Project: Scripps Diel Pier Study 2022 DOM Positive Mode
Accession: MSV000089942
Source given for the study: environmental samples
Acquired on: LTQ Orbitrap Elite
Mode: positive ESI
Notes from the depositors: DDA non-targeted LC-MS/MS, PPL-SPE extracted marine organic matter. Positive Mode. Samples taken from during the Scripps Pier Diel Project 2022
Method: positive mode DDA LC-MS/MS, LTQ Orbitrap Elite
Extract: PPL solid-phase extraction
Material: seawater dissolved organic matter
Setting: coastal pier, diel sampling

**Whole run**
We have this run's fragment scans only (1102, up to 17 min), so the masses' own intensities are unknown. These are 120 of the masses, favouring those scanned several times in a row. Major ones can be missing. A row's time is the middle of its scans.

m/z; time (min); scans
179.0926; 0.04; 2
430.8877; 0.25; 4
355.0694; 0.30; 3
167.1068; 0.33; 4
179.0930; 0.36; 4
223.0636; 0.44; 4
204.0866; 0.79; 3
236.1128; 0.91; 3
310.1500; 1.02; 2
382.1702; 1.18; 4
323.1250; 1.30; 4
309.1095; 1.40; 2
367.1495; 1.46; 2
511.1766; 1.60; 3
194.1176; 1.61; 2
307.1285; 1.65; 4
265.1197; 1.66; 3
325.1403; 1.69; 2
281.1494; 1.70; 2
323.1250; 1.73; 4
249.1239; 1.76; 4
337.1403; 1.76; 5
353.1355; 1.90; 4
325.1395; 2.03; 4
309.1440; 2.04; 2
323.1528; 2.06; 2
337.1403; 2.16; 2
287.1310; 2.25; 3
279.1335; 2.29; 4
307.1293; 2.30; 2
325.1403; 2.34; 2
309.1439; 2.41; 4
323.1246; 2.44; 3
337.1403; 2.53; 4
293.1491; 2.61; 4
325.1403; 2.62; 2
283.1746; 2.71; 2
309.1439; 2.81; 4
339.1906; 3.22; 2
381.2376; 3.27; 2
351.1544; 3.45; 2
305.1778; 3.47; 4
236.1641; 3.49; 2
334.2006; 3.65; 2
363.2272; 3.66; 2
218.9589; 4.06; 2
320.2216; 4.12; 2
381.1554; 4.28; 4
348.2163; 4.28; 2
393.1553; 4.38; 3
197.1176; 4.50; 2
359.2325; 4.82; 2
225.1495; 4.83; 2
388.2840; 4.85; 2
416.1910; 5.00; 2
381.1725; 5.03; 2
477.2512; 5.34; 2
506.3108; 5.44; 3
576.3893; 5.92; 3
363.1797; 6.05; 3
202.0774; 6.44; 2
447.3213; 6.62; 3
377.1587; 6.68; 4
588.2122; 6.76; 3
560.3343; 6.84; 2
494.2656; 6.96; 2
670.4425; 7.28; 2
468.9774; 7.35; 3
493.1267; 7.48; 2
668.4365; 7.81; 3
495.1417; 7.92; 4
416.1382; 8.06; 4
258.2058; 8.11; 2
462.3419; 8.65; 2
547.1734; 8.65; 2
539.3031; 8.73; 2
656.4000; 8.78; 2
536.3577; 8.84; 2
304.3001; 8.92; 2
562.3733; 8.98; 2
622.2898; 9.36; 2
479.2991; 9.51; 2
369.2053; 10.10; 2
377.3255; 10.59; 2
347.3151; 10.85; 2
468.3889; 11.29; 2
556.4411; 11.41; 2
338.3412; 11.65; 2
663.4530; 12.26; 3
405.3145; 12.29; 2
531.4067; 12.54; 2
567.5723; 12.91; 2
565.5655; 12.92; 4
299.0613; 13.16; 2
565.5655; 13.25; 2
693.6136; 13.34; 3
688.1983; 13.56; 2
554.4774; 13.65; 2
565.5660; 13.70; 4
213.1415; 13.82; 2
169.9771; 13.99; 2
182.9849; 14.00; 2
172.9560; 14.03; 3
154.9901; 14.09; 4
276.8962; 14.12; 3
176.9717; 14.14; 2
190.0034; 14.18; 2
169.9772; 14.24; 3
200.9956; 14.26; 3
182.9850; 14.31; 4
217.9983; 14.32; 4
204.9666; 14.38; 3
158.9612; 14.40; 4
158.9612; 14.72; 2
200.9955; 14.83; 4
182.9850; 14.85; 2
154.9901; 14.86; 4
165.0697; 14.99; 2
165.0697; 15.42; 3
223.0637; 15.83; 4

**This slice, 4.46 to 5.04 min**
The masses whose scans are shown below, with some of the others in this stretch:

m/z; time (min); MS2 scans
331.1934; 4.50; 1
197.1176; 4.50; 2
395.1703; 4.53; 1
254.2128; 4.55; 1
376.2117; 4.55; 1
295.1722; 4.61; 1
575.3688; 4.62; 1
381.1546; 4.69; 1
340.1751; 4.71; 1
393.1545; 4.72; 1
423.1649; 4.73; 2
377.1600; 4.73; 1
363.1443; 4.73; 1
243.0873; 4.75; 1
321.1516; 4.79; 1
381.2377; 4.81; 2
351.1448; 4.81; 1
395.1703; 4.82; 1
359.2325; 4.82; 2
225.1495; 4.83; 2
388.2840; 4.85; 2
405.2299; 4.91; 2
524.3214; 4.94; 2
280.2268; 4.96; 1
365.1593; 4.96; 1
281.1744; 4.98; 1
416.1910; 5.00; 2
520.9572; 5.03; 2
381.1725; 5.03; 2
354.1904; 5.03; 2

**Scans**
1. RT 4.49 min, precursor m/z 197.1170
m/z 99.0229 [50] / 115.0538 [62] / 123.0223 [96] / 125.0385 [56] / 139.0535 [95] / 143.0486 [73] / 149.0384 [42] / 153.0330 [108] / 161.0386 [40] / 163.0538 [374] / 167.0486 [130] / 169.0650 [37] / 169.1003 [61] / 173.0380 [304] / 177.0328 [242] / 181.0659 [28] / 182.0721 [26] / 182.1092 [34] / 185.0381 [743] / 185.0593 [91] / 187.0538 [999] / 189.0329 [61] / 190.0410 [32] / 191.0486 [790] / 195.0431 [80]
Fragments with one fitting formula: 169.1003 C13H13+.

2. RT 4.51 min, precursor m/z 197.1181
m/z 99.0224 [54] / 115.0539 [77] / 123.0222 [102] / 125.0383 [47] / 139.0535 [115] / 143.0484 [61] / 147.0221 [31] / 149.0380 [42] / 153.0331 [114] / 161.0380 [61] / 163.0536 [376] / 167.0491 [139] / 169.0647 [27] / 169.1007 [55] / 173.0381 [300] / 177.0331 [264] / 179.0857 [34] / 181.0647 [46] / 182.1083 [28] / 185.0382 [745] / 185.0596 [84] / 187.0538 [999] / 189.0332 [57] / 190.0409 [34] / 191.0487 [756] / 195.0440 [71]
Fragments with one fitting formula: 169.1007 C13H13+.

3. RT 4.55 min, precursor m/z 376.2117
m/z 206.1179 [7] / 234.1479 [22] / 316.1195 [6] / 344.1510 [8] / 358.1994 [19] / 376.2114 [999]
Best ion formula, uncertain: C21H30NO5+. (p = 0.52).
Fragment ions:
  376.2114: C21H30NO5+ (precursor)
  358.1994: C21H28NO4+ loss of H2O
  234.1479: C14H20NO2+ loss of C7H10O3

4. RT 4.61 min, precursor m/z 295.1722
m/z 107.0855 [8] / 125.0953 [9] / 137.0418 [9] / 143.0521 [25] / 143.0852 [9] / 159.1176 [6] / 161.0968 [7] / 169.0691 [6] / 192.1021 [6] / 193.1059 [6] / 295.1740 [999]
Formula candidates: C17H27O2S+ 0.67. Under C17H27O2S+: assigned product ions: 143.0852 C11H11+, 143.0521 C7H11OS+, 137.0418 C8H9S+, 125.0953 C8H13O+, 107.0855 C8H11+.

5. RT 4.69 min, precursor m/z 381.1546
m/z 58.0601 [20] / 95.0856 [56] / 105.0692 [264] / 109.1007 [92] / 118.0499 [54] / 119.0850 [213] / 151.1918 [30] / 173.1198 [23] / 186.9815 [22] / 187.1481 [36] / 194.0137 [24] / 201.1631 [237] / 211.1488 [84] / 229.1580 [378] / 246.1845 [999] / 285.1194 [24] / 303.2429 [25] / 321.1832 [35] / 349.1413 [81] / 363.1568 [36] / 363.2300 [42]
Fragments with one fitting formula: 119.0850 C9H11+, 118.0499 C4H8NO3+, 109.1007 C8H13+, 105.0692 C8H9+.

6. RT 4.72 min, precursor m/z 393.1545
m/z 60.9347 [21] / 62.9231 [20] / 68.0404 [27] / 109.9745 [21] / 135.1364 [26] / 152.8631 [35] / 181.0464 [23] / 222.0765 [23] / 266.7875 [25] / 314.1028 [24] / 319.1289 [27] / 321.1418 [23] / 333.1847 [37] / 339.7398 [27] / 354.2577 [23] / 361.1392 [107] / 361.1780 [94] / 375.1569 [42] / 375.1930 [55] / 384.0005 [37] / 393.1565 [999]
Best ion formula, uncertain: C20H25O8+. This scan alone may not settle the call.

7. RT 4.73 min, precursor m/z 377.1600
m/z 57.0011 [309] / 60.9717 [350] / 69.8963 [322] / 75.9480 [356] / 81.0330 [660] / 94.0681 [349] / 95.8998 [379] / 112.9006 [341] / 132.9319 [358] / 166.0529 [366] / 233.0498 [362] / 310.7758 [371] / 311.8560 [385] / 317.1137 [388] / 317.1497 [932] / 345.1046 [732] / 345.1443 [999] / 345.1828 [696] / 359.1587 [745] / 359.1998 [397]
Best ion formula, uncertain: C20H25O7+. This scan alone may not settle the call.

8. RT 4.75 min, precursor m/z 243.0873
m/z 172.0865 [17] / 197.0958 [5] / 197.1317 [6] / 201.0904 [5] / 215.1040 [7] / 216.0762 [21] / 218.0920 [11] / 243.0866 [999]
Tentatively lumichrome, Cc1cc2nc3[nH]c(=O)[nH]c(=O)c3nc2cc1C or a related isomer (C12H10N4O2, [M+H]+). (p = 0.65). Class: Pteridines and derivatives.
Fragment ions:
  243.0866: C12H11N4O2+ (precursor)
  216.0762: C11H10N3O2+ loss of HCN
  172.0865: C10H10N3+ loss of C2HNO2
Structure candidates for C12H10N4O2 [M+H]+, most likely first:
  lumichrome, Cc1cc2nc3[nH]c(=O)[nH]c(=O)c3nc2cc1C: 0.46
  6,9-dimethyl-1H-benzo[g]pteridine-2,4-dione, Cc1ccc(C)c2nc3c(=O)[nH]c(=O)[nH]c3nc12: 0.05
  Cc1cc2nc3[nH]c(=O)c(=O)[nH]c3nc2cc1C: 0.05
  Cc1cc(C)c2nc3c(=O)[nH][nH]c(=O)c3nc2c1: 0.04
  other: 0.40

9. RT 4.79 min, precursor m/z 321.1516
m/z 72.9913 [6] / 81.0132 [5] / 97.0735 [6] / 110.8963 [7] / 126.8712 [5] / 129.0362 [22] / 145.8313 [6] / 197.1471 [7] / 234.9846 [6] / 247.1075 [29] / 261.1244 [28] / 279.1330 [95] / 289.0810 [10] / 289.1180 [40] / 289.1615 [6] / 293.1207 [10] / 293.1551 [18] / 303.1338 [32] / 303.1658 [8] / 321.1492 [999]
Losses from the precursor: CO to 293.1551, C2H4 to 293.1207. Fragments with one fitting formula: 72.9913 C2HO3+.

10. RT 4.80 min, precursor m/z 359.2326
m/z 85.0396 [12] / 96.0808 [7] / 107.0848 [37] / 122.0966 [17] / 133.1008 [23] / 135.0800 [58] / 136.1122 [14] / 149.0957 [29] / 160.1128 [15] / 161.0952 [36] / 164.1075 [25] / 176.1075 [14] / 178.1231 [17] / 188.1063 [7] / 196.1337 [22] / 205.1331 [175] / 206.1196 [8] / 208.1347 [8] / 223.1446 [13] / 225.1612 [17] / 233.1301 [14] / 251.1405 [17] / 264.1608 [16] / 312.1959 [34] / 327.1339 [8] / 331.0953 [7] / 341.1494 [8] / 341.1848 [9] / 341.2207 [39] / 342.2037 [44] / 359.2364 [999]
Losses from the precursor: H2O to 341.2207. Formula candidates: C21H31N2O3+ 0.92. The first would be C21H30N2O3 as [M+H]+. Under C21H31N2O3+: peaks explained: 341.2207 C21H29N2O2+, 205.1331 C12H17N2O+, 161.0952 C11H13O+, 149.0957 C10H13O+, 136.1122 C9H14N+, 135.0800 C9H11O+, 133.1008 C10H13+, 122.0966 C8H12N+, 107.0848 C8H11+, 96.0808 C6H10N+, 85.0396 C3H5N2O+.

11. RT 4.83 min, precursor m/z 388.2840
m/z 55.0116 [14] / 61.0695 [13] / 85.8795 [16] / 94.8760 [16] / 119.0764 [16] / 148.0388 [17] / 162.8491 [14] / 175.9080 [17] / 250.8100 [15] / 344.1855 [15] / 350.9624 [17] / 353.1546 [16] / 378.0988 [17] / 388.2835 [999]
Composition C24H38NO3+; not identified further. This scan alone may not settle the call.

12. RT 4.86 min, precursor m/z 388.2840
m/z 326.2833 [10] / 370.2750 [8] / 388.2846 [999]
Composition C24H38NO3+; not identified further. This scan alone may not settle the call. (p = 0.91).
Fragment ions:
  388.2846: C24H38NO3+ (precursor)
  326.2833: C23H36N+ loss of CH2O3

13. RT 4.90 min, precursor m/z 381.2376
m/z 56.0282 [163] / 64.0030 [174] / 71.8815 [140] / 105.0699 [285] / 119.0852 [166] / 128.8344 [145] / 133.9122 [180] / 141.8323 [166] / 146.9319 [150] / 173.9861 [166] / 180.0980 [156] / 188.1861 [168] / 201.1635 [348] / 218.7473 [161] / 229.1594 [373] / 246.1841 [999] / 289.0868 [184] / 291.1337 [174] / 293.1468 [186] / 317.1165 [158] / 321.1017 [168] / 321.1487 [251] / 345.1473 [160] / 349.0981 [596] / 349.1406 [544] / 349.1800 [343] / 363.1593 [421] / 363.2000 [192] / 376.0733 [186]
Fragments with one fitting formula: 119.0852 C9H11+, 105.0699 C8H9+.

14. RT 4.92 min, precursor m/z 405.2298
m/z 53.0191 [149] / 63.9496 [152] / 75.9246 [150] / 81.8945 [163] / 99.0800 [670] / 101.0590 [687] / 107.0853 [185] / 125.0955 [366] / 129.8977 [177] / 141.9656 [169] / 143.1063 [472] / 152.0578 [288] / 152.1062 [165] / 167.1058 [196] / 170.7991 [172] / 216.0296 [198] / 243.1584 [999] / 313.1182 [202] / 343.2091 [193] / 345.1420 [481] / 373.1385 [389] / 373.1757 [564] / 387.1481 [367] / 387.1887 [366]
Fragments with one fitting formula: 152.1062 C9H14NO+, 143.1063 C8H15O2+, 125.0955 C8H13O+, 107.0853 C8H11+, 101.0590 C5H9O2+, 99.0800 C6H11O+. Formula candidates: C20H37O6S+ 0.08.

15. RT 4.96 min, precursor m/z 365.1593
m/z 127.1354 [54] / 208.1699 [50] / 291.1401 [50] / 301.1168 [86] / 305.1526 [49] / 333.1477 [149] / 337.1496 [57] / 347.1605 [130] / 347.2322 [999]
Best ion formula, uncertain: C19H25O7+. This scan alone may not settle the call.

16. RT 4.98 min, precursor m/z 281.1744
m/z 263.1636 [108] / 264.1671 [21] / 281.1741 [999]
C16H25O4+; most likely C16H24O4 as [M+H]+. No structure assigned. This scan alone may not settle the call. (p = 0.78).
Fragment ions:
  281.1741: C16H25O4+ (precursor)
  263.1636: C16H23O3+ loss of H2O

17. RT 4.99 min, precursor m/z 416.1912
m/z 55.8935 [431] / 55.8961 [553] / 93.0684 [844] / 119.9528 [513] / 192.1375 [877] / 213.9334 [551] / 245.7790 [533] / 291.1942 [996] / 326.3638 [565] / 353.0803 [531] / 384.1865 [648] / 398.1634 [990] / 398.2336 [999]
Best ion formula, uncertain: C19H30NO9+. This ion alone may not settle the call.

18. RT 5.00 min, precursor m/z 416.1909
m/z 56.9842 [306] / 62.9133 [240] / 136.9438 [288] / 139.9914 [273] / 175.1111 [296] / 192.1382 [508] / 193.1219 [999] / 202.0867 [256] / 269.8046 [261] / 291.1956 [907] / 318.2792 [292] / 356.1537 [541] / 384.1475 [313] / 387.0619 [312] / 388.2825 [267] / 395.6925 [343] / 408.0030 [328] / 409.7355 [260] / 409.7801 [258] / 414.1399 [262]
Best ion formula, uncertain: C19H30NO9+. This ion alone may not settle the call.

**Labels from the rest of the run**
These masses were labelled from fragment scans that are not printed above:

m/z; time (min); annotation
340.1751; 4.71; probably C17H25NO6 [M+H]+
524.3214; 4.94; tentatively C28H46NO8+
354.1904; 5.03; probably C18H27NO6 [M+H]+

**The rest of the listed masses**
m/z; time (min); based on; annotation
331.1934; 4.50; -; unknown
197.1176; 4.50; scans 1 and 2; unknown
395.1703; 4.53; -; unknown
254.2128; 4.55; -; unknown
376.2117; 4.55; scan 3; tentatively C21H30NO5+
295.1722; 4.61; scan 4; unknown
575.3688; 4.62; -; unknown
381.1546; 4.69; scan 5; unknown
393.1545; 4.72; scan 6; tentatively C20H25O8+
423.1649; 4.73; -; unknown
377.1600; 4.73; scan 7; tentatively C20H25O7+
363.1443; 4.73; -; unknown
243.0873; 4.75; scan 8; tentatively lumichrome or an isomer, C12H10N4O2 [M+H]+
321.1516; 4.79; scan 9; unknown
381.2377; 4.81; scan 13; unknown
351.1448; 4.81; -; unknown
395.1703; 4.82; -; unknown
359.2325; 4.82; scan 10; unknown
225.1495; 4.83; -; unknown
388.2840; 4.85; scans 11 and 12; probably C24H38NO3+
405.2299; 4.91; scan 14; unknown
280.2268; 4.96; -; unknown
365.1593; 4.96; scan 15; tentatively C19H25O7+
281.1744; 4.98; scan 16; probably C16H24O4 [M+H]+
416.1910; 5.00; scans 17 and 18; tentatively C19H30NO9+
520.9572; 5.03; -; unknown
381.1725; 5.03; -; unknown